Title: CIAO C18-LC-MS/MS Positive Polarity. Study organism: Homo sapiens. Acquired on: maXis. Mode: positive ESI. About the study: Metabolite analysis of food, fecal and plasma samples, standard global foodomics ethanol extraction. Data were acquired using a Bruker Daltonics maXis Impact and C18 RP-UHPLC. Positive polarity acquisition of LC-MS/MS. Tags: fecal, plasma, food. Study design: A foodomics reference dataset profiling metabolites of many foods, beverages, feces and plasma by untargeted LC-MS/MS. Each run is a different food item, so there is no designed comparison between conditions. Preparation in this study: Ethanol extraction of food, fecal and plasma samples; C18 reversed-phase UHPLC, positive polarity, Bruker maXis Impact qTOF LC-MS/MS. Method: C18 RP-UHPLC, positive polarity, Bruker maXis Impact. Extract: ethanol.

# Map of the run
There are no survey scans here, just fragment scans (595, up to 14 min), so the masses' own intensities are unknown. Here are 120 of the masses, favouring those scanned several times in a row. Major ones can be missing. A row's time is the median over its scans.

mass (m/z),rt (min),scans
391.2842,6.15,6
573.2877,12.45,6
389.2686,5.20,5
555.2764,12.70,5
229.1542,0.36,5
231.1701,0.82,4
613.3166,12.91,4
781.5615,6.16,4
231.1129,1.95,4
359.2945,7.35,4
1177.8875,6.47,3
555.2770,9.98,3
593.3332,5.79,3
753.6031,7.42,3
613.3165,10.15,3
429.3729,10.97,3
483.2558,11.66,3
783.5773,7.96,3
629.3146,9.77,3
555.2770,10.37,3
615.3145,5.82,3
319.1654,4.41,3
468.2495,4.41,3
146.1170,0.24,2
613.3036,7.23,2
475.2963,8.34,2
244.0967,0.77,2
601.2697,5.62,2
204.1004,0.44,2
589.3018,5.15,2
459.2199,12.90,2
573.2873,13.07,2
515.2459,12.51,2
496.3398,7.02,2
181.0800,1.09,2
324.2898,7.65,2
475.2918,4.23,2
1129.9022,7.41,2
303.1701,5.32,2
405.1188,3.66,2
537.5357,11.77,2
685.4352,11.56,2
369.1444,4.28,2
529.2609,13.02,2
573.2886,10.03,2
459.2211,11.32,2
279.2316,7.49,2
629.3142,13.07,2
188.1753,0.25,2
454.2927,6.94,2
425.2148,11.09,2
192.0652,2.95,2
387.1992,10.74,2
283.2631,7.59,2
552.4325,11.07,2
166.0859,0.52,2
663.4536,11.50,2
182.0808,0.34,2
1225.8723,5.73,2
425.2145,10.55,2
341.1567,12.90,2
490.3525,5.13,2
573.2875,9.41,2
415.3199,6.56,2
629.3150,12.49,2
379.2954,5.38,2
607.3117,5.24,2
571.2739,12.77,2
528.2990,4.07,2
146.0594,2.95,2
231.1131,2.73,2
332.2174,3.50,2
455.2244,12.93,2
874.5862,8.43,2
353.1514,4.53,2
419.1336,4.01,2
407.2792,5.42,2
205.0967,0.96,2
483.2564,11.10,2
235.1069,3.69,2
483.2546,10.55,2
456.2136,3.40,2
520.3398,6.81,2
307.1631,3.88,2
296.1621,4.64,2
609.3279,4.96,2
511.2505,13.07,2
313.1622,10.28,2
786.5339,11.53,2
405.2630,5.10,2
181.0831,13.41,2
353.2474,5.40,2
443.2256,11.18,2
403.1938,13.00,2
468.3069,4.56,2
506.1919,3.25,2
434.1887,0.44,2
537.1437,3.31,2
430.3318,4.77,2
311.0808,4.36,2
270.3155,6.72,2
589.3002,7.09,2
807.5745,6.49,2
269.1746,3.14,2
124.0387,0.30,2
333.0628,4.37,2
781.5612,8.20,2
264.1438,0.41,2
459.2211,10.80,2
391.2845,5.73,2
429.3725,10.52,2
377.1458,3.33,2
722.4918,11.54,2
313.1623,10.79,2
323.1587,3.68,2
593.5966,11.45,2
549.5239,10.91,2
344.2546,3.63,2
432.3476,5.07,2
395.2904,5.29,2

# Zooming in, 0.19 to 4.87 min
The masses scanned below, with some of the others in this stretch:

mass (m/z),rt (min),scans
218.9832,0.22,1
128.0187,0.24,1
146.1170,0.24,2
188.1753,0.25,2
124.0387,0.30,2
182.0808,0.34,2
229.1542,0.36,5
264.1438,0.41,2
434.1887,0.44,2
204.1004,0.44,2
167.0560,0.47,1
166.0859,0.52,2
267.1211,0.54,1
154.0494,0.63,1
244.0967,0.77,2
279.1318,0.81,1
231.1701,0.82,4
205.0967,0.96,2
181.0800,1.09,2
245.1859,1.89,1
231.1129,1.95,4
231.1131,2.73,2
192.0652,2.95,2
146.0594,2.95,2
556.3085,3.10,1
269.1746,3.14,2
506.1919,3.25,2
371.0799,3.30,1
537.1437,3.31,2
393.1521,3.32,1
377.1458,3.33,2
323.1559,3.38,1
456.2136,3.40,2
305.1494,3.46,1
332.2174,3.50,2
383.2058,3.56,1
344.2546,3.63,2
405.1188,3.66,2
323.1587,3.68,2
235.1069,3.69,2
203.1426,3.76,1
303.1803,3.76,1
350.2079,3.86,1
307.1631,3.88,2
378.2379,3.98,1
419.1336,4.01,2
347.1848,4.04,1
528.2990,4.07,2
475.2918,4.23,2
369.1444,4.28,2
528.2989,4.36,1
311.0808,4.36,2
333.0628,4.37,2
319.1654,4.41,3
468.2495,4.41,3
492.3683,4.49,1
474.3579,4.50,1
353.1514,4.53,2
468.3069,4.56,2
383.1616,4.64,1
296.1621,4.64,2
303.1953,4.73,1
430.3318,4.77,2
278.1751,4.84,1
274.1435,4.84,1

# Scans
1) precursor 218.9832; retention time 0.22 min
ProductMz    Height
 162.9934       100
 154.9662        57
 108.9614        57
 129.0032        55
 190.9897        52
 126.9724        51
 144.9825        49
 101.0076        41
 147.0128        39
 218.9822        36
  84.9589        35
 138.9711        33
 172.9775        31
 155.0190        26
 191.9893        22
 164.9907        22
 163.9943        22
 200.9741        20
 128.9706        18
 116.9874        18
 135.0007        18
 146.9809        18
Tentative composition C7H4N2NaO3S+. This spectrum alone may not be enough to confirm it.

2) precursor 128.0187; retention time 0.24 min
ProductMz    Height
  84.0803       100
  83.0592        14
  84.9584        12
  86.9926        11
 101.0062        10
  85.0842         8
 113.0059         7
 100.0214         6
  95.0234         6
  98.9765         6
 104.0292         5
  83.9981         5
No confident match or formula.

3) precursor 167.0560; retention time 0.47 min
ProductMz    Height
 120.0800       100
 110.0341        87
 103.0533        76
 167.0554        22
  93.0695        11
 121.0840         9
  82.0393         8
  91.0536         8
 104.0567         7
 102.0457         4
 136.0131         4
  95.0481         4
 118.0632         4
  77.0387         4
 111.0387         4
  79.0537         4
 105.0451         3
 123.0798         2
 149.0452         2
Composition C6H7N4O2+; not identified further. Some main peaks are unassigned, so the spectrum may be mixed.

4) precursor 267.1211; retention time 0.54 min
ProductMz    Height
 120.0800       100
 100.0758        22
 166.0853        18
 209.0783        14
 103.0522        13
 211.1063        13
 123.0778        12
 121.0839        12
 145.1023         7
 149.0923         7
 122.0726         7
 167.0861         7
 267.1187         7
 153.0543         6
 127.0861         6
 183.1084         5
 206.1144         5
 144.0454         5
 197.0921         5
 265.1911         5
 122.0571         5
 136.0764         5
Low-mass fragments fit 153.0543 C8H9O3+, 127.0861 C6H11N2O+, 120.0800 C8H10N+, 100.0758 C5H10NO+.

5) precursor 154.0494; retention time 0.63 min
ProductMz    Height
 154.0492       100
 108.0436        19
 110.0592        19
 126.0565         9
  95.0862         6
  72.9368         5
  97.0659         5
C7H8NO3+; most likely C7H7NO3 as [M+H]+. No structure assigned. A better scan would help confirm this. (p = 0.91).
Fragment ions: 154.0492 C7H8NO3+ (precursor); 110.0592 C6H8NO+ (CO2 lost); 108.0436 C6H6NO+ (CH2O2 lost)
Structure candidates for C7H7NO3 [M+H]+, most likely first: 1-Methyl-6-oxo-1,6-dihydropyridine-3-carboxylic acid, Cn1cc(C(=O)O)ccc1=O (0.17); not listed (0.83)

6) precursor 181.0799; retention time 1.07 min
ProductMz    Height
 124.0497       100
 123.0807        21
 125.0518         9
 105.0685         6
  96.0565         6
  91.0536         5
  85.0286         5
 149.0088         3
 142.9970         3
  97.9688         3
Low-mass fragments fit 91.0536 C7H7+.

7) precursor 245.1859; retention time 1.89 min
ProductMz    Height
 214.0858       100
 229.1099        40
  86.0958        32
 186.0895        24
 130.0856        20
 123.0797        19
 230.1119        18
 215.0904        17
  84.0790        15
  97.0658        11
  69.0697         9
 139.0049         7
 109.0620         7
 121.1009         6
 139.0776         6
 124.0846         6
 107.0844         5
Composition C12H25N2O3+; not identified further. A better scan would help confirm this. Some main peaks are unassigned, so the spectrum may be mixed.

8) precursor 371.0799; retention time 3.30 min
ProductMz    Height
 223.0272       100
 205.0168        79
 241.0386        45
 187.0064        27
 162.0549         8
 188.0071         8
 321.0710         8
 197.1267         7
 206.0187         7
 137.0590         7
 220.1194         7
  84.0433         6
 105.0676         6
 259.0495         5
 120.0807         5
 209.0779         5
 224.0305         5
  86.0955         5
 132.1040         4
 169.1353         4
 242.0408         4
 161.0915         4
Low-mass fragments fit 120.0807 C8H10N+. Formula candidates: C11H16N4NaO9+ 0.22.

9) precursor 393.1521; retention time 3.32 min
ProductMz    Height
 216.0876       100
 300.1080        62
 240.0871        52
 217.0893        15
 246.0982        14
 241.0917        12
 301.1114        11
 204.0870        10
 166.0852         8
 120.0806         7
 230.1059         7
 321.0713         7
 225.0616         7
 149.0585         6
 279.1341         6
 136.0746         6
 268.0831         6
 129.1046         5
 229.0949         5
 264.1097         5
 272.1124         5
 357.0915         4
[M+H]+ of C16H20N6O6; best candidate, uncertain: COC(=O)NC(C(=O)OC)C(O)Cc1c(C)nc2n(C)c3nc[nH]c3c(=O)n12. (p = 0.62).
Fragment ions: 300.1080 C14H14N5O3+ (C2H7NO3 lost); 279.1341 C15H15N6+; 246.0982 C11H12N5O2+ (C5H9NO4 lost); 240.0871 C12H10N5O+ (C4H11NO5 lost); 225.0616 C8H9N4O4+ (C8H12N2O2 lost); 216.0876 C10H10N5O+ (C6H11NO5 lost); 204.0870 C9H10N5O+ (C7H11NO5 lost); 166.0852 C9H12NO2+; 149.0585 C9H9O2+; 136.0746 C8H10NO+; 120.0806 C8H10N+
Structure candidates for C16H20N6O6 [M+H]+, most likely first: COC(=O)NC(C(=O)OC)C(O)Cc1c(C)nc2n(C)c3nc[nH]c3c(=O)n12 (0.62); COC(=O)NC(CC(O)c1c(C)nc2n(C)c3nc[nH]c3c(=O)n12)C(=O)OC (in silico) (0.03); not listed (0.35)

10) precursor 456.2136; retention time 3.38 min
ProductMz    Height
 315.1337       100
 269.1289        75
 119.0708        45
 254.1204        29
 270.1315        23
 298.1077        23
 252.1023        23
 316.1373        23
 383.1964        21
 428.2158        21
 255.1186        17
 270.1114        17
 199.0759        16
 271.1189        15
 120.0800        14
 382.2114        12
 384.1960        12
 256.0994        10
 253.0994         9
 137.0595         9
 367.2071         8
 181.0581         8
Tentative composition C24H30N3O6+. A better scan would help confirm this.

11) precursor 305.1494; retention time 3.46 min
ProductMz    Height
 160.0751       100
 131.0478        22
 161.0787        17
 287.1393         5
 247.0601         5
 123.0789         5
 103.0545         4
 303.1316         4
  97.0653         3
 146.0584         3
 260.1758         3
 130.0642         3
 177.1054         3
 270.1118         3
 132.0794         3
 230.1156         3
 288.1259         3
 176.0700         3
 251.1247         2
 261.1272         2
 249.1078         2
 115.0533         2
C16H21N2O4+; most likely C16H20N2O4 as [M+H]+. No structure assigned. (p = 0.87). Class: Indoles and derivatives.
Fragment ions: 160.0751 C10H10NO+ (C6H11NO3 lost); 131.0478 C9H7O+ (C7H14N2O3 lost)
Structure candidates for C16H20N2O4 [M+H]+, most likely first: O=C(O)CCCCC(=O)NCCc1c[nH]c2ccc(O)cc12 (in silico) (0.17); not listed (0.83)

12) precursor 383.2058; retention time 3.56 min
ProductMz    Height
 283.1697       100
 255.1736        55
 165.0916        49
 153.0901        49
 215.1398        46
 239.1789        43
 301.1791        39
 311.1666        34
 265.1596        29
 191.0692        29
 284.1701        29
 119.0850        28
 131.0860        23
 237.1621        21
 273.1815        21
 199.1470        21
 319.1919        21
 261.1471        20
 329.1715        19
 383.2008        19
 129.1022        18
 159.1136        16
Low-mass fragments fit 129.1022 C6H13N2O+, 119.0850 C9H11+.

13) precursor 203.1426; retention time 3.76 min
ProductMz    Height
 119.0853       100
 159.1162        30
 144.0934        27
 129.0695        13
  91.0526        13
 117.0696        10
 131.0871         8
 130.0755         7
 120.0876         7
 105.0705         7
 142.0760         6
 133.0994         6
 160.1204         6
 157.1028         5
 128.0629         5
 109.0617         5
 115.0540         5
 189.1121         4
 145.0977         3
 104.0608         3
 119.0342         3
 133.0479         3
Formula candidates: C14H19O+ 0.80. Under C14H19O+: fragment formulas: 159.1162 C12H15+, 129.0695 C10H9+, 119.0853 C9H11+, 117.0696 C9H9+, 115.0540 C9H7+.

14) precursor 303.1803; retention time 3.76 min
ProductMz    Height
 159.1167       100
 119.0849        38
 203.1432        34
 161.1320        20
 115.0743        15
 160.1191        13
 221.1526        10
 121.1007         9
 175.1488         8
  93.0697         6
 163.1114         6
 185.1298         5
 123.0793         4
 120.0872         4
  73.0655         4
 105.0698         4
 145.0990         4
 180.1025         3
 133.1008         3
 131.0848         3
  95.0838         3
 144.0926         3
C15H27O6+; most likely C15H26O6 as [M+H]+. No structure assigned. (p = 0.70).
Fragment ions: 221.1526 C14H21O2+; 203.1432 C14H19O+; 163.1114 C11H15O+; 161.1320 C12H17+; 159.1167 C12H15+; 121.1007 C9H13+ (C6H14O6 lost); 119.0849 C9H11+; 115.0743 C6H11O2+ (C9H16O4 lost); 93.0697 C7H9+

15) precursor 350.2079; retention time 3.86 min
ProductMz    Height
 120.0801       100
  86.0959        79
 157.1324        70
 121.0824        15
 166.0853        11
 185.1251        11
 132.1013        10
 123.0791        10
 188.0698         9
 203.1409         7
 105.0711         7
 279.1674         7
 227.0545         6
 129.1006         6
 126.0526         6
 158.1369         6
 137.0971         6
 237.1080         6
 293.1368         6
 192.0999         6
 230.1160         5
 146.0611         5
Tentatively Ala-Leu-Phe, CC(C)CC(NC(=O)C(C)N)C(=O)NC(Cc1ccccc1)C(=O)O or a related isomer (C18H27N3O4, [M+H]+). (p = 0.52).
Fragment ions: 230.1160 C14H16NO2+ (C4H12N2O2 lost); 188.0698 C11H10NO2+ (C7H18N2O2 lost); 166.0853 C9H12NO2+ (C9H16N2O2 lost); 157.1324 C8H17N2O+ (C10H11NO3 lost); 132.1013 C6H14NO2+; 120.0801 C8H10N+; 86.0959 C5H12N+
Structure candidates for C18H27N3O4 [M+H]+, most likely first: Ala-Leu-Phe, CC(C)CC(NC(=O)C(C)N)C(=O)NC(Cc1ccccc1)C(=O)O (0.06); Ala-Ile-Phe, CCC(C)C(NC(=O)C(C)N)C(=O)NC(Cc1ccccc1)C(=O)O (0.05); Ala-Phe-Leu, CC(C)CC(NC(=O)C(Cc1ccccc1)NC(=O)C(C)N)C(=O)O (0.05); Leu-Ala-Phe, CC(C)CC(N)C(=O)NC(C)C(=O)NC(Cc1ccccc1)C(=O)O (0.04); not listed (0.80)

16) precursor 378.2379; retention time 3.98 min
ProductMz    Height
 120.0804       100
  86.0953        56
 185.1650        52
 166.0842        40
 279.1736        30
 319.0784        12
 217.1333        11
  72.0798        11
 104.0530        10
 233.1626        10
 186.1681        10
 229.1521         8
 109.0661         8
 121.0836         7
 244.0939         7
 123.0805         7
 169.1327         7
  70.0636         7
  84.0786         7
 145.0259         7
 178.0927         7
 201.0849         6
C20H32N3O4+; most likely C20H31N3O4 as [M+H]+. No structure assigned. A better scan would help confirm this. (p = 0.76).
Fragment ions: 217.1333 C13H17N2O+ (C7H15NO3 lost); 185.1650 C10H21N2O+ (C10H11NO3 lost); 169.1327 C9H17N2O+; 120.0804 C8H10N+; 86.0953 C5H12N+; 72.0798 C4H10N+
Structure candidates for C20H31N3O4 [M+H]+, most likely first: Phe-Leu-Val, CC(C)CC(NC(=O)C(N)Cc1ccccc1)C(=O)NC(C(=O)O)C(C)C (0.07); Phe-Ile-Val, CCC(C)C(NC(=O)C(N)Cc1ccccc1)C(=O)NC(C(=O)O)C(C)C (0.07); Leu-Val-Phe, CC(C)CC(N)C(=O)NC(C(=O)NC(Cc1ccccc1)C(=O)O)C(C)C (0.04); Val-Leu-Phe, CC(C)CC(NC(=O)C(N)C(C)C)C(=O)NC(Cc1ccccc1)C(=O)O (0.04); Val-Phe-Ile, CCC(C)C(NC(=O)C(Cc1ccccc1)NC(=O)C(N)C(C)C)C(=O)O (0.03); not listed (0.75)

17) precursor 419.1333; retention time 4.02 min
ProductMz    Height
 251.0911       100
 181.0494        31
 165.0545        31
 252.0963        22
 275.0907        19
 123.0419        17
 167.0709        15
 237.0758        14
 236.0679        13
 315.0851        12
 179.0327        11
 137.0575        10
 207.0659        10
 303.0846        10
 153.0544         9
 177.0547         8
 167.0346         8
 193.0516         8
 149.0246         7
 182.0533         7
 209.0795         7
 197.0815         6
C21H23O9+; most likely C21H22O9 as [M+H]+. No structure assigned. (p = 0.85).
Fragment ions: 315.0851 C17H15O6+ (C4H8O3 lost); 303.0846 C16H15O6+ (C5H8O3 lost); 275.0907 C15H15O5+ (C6H8O4 lost); 251.0911 C13H15O5+ (C8H8O4 lost); 236.0679 C12H12O5+•; 181.0494 C9H9O4+; 179.0327 C9H7O4+; 177.0547 C10H9O3+; 165.0545 C9H9O3+; 153.0544 C8H9O3+

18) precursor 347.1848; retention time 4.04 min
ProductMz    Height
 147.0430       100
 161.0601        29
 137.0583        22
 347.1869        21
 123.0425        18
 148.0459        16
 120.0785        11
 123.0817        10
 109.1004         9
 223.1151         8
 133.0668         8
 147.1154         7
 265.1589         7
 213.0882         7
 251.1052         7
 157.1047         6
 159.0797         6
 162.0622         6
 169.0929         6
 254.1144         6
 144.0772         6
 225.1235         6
Tentative composition C20H27O5+. (p = 0.86).
Fragment ions: 347.1869 C20H27O5+ (precursor); 251.1052 C17H15O2+; 159.0797 C11H11O+ (C9H16O4 lost); 147.1154 C11H15+; 147.0430 C9H7O2+; 109.1004 C8H13+

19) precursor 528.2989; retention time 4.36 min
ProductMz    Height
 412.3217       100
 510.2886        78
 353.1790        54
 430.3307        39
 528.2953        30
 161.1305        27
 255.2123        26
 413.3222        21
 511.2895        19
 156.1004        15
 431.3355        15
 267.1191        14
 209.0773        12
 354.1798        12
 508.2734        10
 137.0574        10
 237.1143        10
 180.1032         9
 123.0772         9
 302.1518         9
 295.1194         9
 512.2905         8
C27H46NO7S+; most likely C27H45NO7S as [M+H]+. No structure assigned.

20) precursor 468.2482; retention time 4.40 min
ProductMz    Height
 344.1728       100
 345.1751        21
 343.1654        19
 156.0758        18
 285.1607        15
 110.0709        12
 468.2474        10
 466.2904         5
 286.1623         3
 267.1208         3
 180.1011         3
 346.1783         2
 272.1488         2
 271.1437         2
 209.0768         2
Tentative composition C26H34N3O5+. Possibly formed in the source. (p = 0.88).
Fragment ions: 468.2474 C26H34N3O5+ (precursor); 344.1728 C19H24N2O4+•; 156.0758 C6H10N3O2+; 110.0709 C5H8N3+

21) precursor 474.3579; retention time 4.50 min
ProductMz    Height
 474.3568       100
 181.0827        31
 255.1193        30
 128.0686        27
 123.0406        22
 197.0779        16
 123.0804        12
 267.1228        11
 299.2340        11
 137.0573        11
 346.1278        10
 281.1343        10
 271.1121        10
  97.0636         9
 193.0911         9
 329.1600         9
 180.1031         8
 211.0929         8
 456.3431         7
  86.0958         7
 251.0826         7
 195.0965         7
Tentative composition C29H48NO4+.

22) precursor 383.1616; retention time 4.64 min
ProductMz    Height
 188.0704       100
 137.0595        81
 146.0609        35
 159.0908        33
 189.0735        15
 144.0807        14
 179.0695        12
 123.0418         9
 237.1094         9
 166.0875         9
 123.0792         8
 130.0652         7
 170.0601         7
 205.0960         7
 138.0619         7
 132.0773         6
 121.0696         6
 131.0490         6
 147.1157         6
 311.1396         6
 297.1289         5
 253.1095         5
Low-mass fragments fit 159.0908 C10H11N2+, 147.1157 C11H15+, 144.0807 C10H10N+, 130.0652 C9H8N+.

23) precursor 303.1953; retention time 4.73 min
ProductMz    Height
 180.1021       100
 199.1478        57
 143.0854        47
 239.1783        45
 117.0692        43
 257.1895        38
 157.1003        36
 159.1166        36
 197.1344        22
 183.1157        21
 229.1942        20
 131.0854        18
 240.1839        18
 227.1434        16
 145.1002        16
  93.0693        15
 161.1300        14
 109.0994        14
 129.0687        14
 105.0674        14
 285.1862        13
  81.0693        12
Losses from the precursor: CH2O2 to 257.1895, CH2O2 + H2O to 239.1783, C2H2O3 to 229.1942. Low-mass fragments fit 159.1166 C12H15+, 157.1003 C12H13+, 145.1002 C11H13+, 143.0854 C11H11+, 131.0854 C10H11+, 129.0687 C10H9+, 117.0692 C9H9+, 93.0693 C7H9+, 81.0693 C6H9+.

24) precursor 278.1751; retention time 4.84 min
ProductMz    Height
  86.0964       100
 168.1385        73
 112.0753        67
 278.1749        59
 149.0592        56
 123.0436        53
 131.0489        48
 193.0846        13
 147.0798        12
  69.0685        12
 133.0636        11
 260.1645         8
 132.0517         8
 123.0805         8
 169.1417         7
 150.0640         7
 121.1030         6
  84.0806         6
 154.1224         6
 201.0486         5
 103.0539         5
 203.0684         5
Likely O=C(CCCCc1ccc(O)c(O)c1)N1CCCCC1 (C16H23NO3, [M+H]+). (p = 0.75). Class: Piperidines.
Fragment ions: 278.1749 C16H24NO3+ (precursor); 260.1645 C16H22NO2+ (H2O lost); 193.0846 C11H13O3+ (C5H11N lost); 168.1385 C10H18NO+ (C6H6O2 lost); 154.1224 C9H16NO+ (C7H8O2 lost); 149.0592 C9H9O2+ (C7H15NO lost); 147.0798 C10H11O+ (C6H13NO2 lost); 133.0636 C9H9O+ (C7H15NO2 lost); 131.0489 C9H7O+ (C7H17NO2 lost); 112.0753 C6H10NO+ (C10H14O2 lost); 103.0539 C8H7+ (C8H17NO3 lost); 86.0964 C5H12N+ (C11H12O3 lost); 84.0806 C5H10N+ tetrahydropyridinium (piperidine type)
Structure candidates for C16H23NO3 [M+H]+, most likely first: O=C(CCCCc1ccc(O)c(O)c1)N1CCCCC1 (0.75); not listed (0.25)

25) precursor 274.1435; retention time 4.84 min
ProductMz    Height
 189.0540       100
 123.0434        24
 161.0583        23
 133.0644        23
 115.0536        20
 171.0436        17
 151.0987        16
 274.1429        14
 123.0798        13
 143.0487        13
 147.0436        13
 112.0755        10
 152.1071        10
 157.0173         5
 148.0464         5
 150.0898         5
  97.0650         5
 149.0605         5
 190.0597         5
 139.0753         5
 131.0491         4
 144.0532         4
[M+H]+ of C16H19NO3; best candidate, uncertain: O=C(C=CC=Cc1ccc(O)c(O)c1)N1CCCCC1. (p = 0.63).
Fragment ions: 274.1429 C16H20NO3+ (precursor); 189.0540 C11H9O3+ (C5H11N lost); 171.0436 C11H7O2+ (C5H13NO lost); 161.0583 C10H9O2+ (C6H11NO lost); 152.1071 C9H14NO+ (C7H6O2 lost); 151.0987 C9H13NO+•; 150.0898 C9H12NO+ (C7H8O2 lost); 147.0436 C9H7O2+ (C7H13NO lost); 143.0487 C10H7O+ (C6H13NO2 lost); 139.0753 C8H11O2+ (C8H9NO lost); 133.0644 C9H9O+ (C7H11NO2 lost); 131.0491 C9H7O+ (C7H13NO2 lost); 115.0536 C9H7+ (C7H13NO3 lost); 112.0755 C6H10NO+ (C10H10O2 lost); 97.0650 C6H9O+ (C10H11NO2 lost)
Structure candidates for C16H19NO3 [M+H]+, most likely first: O=C(C=CC=Cc1ccc(O)c(O)c1)N1CCCCC1 (0.63); O=C(C=CC=Cc1cccc(O)c1O)N1CCCCC1 (in silico) (0.03); not listed (0.34)

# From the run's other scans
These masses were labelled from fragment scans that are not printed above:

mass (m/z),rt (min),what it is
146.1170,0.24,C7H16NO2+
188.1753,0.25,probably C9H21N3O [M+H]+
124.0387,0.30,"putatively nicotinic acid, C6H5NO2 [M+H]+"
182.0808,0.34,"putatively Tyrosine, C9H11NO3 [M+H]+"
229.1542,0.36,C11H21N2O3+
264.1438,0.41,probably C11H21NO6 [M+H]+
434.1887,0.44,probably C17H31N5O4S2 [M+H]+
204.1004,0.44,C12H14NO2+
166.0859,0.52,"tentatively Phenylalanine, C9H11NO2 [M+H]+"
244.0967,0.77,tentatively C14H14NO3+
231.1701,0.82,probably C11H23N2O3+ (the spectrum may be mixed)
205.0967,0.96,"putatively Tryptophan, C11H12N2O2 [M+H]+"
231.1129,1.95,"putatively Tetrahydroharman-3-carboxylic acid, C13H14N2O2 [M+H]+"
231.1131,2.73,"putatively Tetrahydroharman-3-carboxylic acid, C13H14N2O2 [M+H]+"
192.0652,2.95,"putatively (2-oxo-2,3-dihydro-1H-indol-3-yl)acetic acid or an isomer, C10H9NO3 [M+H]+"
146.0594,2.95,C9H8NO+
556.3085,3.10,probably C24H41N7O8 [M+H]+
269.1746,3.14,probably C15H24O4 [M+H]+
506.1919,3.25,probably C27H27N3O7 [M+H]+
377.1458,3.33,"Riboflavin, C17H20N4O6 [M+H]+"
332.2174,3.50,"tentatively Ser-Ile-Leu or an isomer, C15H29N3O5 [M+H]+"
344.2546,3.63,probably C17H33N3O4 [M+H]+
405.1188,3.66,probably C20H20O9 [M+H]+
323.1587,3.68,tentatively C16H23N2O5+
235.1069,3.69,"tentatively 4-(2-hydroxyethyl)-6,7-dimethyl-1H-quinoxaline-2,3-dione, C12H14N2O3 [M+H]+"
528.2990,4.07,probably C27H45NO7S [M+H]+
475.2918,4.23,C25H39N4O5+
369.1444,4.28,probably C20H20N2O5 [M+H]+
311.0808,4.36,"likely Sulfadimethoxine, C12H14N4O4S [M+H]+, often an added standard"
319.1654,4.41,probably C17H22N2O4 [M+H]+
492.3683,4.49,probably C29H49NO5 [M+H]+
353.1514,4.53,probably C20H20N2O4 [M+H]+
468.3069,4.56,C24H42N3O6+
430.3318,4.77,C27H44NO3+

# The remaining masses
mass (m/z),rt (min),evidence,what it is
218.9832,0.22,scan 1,tentatively C7H4N2NaO3S+
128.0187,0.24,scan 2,unlabelled
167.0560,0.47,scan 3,probably C6H7N4O2+ (the spectrum may be mixed)
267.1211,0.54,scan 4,unlabelled
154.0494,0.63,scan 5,probably C7H7NO3 [M+H]+
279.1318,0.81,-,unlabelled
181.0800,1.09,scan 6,unlabelled
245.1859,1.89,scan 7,probably C12H25N2O3+ (the spectrum may be mixed)
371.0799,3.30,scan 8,unlabelled
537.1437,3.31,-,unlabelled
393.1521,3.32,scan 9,"tentatively COC(=O)NC(C(=O)OC)C(O)Cc1c(C)nc2n(C)c3nc[nH]c3c(=O)n12, C16H20N6O6 [M+H]+"
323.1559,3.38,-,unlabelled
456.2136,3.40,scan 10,tentatively C24H30N3O6+
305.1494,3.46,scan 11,probably C16H20N2O4 [M+H]+
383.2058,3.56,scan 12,unlabelled
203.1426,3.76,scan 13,unlabelled
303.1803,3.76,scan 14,probably C15H26O6 [M+H]+
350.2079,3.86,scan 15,"tentatively Ala-Leu-Phe or an isomer, C18H27N3O4 [M+H]+"
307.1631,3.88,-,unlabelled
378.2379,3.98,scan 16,probably C20H31N3O4 [M+H]+
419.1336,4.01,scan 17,probably C21H22O9 [M+H]+
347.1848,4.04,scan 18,tentatively C20H27O5+
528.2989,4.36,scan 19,probably C27H45NO7S [M+H]+
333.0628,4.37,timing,"probably [M+Na]+ of the molecule that gives 311.0808 (likely Sulfadimethoxine), often an added standard"
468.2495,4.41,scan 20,tentatively C26H34N3O5+
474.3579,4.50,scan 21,tentatively C29H48NO4+
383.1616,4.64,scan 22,unlabelled
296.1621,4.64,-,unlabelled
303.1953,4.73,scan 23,unlabelled
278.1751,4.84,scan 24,"likely O=C(CCCCc1ccc(O)c(O)c1)N1CCCCC1, C16H23NO3 [M+H]+"
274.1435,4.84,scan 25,"tentatively O=C(C=CC=Cc1ccc(O)c(O)c1)N1CCCCC1, C16H19NO3 [M+H]+"

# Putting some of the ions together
- At 4.36 min, 2 masses probably come from one molecule, likely Sulfadimethoxine (C12H14N4O4S), often an added standard: 311.0808 [M+H]+ and 333.0628 [M+Na]+.